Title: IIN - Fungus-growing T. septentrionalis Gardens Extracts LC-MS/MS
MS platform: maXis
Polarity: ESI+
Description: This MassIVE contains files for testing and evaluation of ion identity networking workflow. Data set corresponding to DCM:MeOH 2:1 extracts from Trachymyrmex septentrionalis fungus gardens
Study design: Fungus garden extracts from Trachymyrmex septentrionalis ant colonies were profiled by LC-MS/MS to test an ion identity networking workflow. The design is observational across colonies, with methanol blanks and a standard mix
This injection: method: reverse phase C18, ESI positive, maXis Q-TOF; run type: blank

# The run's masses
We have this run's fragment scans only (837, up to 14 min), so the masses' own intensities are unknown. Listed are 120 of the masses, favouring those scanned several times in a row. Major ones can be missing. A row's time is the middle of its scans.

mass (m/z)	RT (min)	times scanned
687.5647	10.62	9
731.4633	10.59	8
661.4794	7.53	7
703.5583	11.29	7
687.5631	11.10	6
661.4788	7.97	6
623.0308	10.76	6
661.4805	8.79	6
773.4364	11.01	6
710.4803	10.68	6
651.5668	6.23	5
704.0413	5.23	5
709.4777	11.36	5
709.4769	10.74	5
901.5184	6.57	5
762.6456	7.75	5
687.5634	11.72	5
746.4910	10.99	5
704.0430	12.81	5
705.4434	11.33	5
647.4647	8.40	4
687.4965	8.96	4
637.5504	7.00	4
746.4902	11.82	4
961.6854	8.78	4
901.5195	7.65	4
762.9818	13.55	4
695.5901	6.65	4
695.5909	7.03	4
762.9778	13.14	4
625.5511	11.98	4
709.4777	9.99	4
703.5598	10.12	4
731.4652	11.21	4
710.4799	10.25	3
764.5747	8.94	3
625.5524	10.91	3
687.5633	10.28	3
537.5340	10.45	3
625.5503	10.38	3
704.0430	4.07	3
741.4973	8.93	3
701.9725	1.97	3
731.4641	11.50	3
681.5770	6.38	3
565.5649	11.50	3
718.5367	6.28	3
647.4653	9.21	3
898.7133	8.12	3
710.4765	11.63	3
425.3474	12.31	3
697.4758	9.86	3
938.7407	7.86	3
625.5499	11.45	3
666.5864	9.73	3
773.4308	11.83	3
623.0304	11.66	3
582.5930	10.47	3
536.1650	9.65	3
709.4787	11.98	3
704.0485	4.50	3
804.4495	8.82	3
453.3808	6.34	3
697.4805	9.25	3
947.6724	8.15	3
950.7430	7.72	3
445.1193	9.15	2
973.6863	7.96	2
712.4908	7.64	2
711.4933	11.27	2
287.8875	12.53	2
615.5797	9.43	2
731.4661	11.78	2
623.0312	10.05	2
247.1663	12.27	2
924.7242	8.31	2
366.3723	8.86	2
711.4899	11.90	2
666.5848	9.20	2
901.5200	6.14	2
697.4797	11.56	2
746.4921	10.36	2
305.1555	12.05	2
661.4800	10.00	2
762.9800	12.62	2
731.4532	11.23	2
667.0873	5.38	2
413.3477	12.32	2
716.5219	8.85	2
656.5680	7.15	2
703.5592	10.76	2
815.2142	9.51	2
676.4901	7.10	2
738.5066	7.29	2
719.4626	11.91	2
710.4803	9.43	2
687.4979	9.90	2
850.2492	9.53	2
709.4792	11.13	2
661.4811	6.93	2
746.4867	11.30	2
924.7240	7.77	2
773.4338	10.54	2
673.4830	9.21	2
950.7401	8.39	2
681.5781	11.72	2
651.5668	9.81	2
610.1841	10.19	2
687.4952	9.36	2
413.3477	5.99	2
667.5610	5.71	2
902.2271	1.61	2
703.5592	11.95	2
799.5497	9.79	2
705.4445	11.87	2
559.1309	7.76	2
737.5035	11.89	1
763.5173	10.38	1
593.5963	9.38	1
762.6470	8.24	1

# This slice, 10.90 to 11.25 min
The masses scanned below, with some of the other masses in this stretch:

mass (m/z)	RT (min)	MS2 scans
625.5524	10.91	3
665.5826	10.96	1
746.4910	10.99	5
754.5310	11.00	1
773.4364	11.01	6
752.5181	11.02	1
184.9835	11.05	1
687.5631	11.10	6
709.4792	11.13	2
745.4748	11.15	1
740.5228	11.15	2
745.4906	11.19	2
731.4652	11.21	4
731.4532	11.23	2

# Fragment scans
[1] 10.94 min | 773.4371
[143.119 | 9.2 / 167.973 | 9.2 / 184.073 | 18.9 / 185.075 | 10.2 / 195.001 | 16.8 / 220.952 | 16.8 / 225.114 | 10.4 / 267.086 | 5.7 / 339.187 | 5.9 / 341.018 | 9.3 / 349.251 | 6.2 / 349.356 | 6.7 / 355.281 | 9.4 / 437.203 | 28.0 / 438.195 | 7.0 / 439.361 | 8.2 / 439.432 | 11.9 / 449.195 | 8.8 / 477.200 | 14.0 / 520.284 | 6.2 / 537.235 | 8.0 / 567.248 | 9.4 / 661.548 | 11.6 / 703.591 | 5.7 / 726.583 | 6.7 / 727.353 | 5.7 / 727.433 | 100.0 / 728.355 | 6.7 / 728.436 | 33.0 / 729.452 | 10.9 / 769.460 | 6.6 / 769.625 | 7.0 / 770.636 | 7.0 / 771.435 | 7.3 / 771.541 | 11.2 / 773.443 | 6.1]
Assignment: Neutral losses: CO2 to 729.452, CH2O2 to 727.433. Low-mass fragments fit 143.119 C7H15N2O+.

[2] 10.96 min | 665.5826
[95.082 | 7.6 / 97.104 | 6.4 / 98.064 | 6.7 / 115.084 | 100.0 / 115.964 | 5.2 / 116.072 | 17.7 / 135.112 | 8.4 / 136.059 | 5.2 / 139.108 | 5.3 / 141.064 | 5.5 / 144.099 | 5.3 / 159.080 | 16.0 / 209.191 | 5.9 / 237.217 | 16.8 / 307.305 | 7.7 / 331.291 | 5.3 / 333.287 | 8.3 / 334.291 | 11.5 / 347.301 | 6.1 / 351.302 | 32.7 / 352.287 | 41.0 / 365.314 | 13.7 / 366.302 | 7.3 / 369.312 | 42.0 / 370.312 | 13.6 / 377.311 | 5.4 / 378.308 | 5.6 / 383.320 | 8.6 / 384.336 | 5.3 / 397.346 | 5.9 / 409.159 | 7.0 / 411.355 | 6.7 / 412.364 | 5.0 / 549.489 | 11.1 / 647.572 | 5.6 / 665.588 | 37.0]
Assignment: Ion formula probably C40H77N2O5+.

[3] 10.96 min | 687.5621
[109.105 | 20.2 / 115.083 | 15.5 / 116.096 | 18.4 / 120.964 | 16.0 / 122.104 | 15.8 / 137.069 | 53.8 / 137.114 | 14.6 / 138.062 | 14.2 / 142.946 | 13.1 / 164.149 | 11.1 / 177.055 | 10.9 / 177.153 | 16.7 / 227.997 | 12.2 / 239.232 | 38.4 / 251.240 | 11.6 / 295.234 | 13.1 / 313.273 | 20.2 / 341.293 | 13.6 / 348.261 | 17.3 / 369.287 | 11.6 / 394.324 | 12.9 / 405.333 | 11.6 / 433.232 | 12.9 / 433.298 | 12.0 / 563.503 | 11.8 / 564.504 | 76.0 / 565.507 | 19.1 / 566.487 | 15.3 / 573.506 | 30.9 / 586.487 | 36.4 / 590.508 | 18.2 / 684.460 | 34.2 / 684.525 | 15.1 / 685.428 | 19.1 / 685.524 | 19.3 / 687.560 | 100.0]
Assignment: Ion formula probably C40H76N2NaO5+. This ion alone may not settle the call.
Peak assignments:
  137.069: C5H10N2NaO+
  177.055: C10H9O3+
  295.234: C15H32N2NaO2+
  313.273: C19H37O3+
  586.487: C37H64NO4+
  590.508: C35H69NNaO4+ (loss of C5H7NO)
  687.560: C40H76N2NaO5+ precursor

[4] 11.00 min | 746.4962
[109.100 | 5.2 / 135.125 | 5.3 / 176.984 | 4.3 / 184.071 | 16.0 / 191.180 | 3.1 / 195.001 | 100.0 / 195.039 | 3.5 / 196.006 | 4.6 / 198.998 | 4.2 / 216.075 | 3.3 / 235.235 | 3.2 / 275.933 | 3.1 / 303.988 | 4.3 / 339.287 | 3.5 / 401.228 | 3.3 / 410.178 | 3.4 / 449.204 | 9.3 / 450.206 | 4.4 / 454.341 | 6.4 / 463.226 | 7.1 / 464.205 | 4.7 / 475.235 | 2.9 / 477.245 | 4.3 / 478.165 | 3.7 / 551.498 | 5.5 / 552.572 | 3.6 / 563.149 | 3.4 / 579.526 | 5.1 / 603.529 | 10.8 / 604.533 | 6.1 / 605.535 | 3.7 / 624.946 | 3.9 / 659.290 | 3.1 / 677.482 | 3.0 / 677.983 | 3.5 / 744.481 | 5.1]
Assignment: Ion formula probably C39H73NO10P+.

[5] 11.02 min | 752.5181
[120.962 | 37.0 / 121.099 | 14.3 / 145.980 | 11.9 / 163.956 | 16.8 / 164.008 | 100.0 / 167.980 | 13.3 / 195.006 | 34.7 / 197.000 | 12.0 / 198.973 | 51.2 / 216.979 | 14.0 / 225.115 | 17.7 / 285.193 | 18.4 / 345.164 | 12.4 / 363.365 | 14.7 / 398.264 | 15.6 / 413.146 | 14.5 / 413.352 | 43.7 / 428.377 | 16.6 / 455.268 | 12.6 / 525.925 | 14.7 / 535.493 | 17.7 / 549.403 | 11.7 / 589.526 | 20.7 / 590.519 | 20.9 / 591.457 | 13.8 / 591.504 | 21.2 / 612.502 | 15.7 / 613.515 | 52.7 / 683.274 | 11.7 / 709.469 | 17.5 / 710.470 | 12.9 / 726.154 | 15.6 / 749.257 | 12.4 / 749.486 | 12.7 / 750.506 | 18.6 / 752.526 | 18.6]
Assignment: Ion formula probably C40H76NNaO8P+.
Peak assignments:
  164.008: C2H8NNaO4P+
  612.502: C39H66NO4+
  613.515: C38H70NaO4+
  710.470: C37H70NNaO8P+ (loss of C3H6)
  752.526: C40H76NNaO8P+ precursor

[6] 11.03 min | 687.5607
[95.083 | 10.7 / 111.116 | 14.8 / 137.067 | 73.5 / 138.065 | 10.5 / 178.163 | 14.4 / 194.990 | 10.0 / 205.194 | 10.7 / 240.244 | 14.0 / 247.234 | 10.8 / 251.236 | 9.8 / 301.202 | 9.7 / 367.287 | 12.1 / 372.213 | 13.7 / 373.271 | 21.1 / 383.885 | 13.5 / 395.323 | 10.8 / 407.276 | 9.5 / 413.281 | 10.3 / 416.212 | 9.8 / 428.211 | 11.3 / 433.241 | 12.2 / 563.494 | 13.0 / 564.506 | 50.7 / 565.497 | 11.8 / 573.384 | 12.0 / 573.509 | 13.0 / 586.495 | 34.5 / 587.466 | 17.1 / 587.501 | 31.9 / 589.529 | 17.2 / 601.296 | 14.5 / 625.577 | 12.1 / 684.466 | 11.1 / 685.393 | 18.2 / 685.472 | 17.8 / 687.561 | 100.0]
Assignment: Ion formula probably C40H76N2NaO5+. This ion alone may not settle the call.
Peak assignments:
  111.116: C8H15+
  137.067: C5H10N2NaO+
  301.202: C16H29O5+
  563.494: C38H63N2O+
  587.466: C35H64NaO5+
  687.561: C40H76N2NaO5+ precursor

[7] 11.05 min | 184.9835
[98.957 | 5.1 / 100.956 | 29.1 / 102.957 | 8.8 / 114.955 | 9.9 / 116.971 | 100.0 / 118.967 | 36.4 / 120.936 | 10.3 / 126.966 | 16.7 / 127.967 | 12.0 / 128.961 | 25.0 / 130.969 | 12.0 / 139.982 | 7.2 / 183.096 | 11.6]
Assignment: Reads as inorganic or metal-containing ion.

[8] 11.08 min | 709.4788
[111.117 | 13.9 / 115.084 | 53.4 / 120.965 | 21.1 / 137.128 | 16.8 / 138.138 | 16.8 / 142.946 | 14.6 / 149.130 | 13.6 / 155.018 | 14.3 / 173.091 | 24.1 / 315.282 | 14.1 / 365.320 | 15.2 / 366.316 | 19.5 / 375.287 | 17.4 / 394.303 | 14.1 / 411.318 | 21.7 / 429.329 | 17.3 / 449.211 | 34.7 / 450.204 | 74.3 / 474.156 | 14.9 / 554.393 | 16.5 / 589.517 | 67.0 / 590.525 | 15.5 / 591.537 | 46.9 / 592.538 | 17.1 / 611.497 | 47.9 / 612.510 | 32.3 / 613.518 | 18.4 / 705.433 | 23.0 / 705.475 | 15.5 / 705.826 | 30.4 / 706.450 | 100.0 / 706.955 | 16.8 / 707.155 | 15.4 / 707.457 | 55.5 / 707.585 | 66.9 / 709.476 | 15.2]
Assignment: Ion formula probably C38H71NaO8P+. A better scan would help confirm this.

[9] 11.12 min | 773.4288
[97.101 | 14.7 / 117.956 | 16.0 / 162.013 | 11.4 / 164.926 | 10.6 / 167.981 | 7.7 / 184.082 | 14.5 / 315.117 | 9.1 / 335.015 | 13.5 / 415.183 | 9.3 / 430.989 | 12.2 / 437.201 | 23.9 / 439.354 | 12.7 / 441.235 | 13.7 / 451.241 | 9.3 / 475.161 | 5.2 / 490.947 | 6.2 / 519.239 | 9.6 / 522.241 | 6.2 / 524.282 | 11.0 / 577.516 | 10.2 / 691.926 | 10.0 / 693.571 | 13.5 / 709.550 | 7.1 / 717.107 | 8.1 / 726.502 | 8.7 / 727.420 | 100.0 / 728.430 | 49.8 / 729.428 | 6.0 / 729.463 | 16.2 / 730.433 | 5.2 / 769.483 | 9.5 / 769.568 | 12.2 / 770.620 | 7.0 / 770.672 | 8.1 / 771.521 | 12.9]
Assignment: Neutral losses: CH2O2 to 727.420. Low-mass fragments fit 97.101 C7H13+.

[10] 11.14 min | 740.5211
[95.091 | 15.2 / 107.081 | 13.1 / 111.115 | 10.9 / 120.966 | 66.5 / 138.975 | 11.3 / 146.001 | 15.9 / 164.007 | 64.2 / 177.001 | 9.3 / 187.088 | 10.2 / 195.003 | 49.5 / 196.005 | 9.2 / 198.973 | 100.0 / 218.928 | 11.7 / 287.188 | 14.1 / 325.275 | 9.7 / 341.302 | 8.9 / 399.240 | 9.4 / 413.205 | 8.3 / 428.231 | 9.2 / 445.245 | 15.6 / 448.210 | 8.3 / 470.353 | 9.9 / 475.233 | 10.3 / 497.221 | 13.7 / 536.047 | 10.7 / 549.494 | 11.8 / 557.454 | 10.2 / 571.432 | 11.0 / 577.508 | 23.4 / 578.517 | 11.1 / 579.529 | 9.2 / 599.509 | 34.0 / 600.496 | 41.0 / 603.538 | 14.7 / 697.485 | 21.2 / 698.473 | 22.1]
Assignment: Ion formula probably C41H75NO8P+.

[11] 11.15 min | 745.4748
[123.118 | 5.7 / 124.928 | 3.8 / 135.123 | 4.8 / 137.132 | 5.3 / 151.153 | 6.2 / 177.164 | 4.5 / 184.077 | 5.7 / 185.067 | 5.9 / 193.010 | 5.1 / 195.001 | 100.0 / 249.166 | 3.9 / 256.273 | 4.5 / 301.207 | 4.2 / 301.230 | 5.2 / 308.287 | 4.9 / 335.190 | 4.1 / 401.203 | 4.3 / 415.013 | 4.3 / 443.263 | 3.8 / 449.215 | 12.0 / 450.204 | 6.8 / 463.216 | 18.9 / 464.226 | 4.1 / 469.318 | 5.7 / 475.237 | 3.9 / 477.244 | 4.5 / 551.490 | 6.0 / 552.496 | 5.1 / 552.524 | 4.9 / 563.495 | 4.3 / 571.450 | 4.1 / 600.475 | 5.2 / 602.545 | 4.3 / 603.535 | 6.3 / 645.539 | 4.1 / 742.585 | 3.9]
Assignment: Low-mass fragments fit 137.132 C10H17+, 123.118 C9H15+.

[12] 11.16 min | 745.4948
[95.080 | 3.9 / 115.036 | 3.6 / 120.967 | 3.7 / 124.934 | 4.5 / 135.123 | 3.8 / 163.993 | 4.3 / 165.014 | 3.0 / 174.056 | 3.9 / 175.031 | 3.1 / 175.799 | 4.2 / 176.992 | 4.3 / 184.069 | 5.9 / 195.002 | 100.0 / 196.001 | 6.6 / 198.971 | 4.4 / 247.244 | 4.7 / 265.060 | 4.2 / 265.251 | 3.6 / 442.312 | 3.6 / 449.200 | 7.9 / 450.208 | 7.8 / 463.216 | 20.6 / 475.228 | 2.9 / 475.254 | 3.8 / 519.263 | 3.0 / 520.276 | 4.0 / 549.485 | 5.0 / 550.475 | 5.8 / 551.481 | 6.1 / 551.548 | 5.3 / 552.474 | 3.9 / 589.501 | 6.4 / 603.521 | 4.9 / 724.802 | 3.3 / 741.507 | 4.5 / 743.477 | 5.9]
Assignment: Ion formula probably C38H75NaO10P+.
Peak assignments:
  176.992: C3H7NaO5P+
  195.002: C3H9NaO6P+
  589.501: C34H69O7+

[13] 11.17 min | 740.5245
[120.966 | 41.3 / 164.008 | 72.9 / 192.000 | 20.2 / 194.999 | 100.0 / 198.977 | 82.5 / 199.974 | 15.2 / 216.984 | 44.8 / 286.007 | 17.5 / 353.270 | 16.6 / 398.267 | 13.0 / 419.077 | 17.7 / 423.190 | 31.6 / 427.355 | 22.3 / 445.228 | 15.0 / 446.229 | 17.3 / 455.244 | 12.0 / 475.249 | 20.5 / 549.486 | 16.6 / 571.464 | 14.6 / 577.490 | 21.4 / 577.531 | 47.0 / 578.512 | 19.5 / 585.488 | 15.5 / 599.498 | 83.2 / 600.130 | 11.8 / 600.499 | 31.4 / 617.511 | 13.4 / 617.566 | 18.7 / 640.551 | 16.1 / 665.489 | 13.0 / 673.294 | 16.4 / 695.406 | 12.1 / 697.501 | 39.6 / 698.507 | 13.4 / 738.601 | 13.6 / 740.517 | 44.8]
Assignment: Fragments are those of a phosphatidylethanolamine. Mass fits PE 36:4, C41H74NO8P, as [M+H]+.
Peak assignments:
  198.977: C7H4O5P+
  353.270: C21H37O4+
  427.355: C29H47O2+
  446.229: C21H37NO7P+
  475.249: C23H40O8P+
  549.486: C35H65O4+
  578.512: C36H68NO4+
  585.488: C38H65O4+
  617.511: C39H69O5+
  665.489: C39H70O6P+ (loss of C2H5NO2)
  740.517: C41H75NO8P+ precursor

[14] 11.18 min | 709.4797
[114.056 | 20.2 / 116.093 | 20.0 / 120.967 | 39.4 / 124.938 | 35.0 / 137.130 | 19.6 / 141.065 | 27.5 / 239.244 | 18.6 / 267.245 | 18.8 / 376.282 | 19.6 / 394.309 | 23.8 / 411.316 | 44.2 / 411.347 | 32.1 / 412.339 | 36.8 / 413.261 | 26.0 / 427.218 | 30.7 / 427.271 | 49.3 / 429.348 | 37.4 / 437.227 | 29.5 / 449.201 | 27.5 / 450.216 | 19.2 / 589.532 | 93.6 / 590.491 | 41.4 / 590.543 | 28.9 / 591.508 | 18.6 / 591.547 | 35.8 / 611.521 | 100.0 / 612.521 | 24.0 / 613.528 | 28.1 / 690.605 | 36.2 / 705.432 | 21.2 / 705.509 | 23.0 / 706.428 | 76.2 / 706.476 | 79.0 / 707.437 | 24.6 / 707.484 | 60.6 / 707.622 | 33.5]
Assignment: Ion formula probably C38H71NaO8P+. A better scan would help confirm this.

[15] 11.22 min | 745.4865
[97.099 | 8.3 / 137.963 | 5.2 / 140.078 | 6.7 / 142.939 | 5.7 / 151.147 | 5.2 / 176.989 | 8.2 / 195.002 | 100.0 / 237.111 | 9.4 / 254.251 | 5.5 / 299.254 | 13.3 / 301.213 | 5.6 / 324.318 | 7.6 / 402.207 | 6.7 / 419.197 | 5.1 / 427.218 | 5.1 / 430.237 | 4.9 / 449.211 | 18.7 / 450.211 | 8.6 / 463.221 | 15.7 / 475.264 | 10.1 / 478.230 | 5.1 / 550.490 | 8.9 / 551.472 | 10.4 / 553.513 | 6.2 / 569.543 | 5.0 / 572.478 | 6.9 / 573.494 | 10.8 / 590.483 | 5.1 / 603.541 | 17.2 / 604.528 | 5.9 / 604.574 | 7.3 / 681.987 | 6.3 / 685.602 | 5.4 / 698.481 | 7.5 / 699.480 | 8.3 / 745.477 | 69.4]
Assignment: No confident match or formula.

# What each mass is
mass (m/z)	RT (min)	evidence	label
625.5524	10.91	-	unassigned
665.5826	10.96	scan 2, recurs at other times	tentatively C40H77N2O5+ (perhaps background, or a peak's tail)
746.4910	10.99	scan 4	tentatively C39H73NO10P+
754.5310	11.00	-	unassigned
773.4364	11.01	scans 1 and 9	unassigned
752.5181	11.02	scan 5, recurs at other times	tentatively C40H76NNaO8P+ (perhaps background, or a peak's tail)
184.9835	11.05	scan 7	probably an inorganic or metal-containing ion
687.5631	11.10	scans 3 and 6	tentatively C40H76N2NaO5+
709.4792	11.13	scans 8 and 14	tentatively C38H71NaO8P+
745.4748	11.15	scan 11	unassigned
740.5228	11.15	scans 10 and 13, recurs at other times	PE 36:4, C41H74NO8P [M+H]+ (perhaps background, or a peak's tail)
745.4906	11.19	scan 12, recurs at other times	tentatively C38H75NaO10P+ (perhaps background, or a peak's tail)
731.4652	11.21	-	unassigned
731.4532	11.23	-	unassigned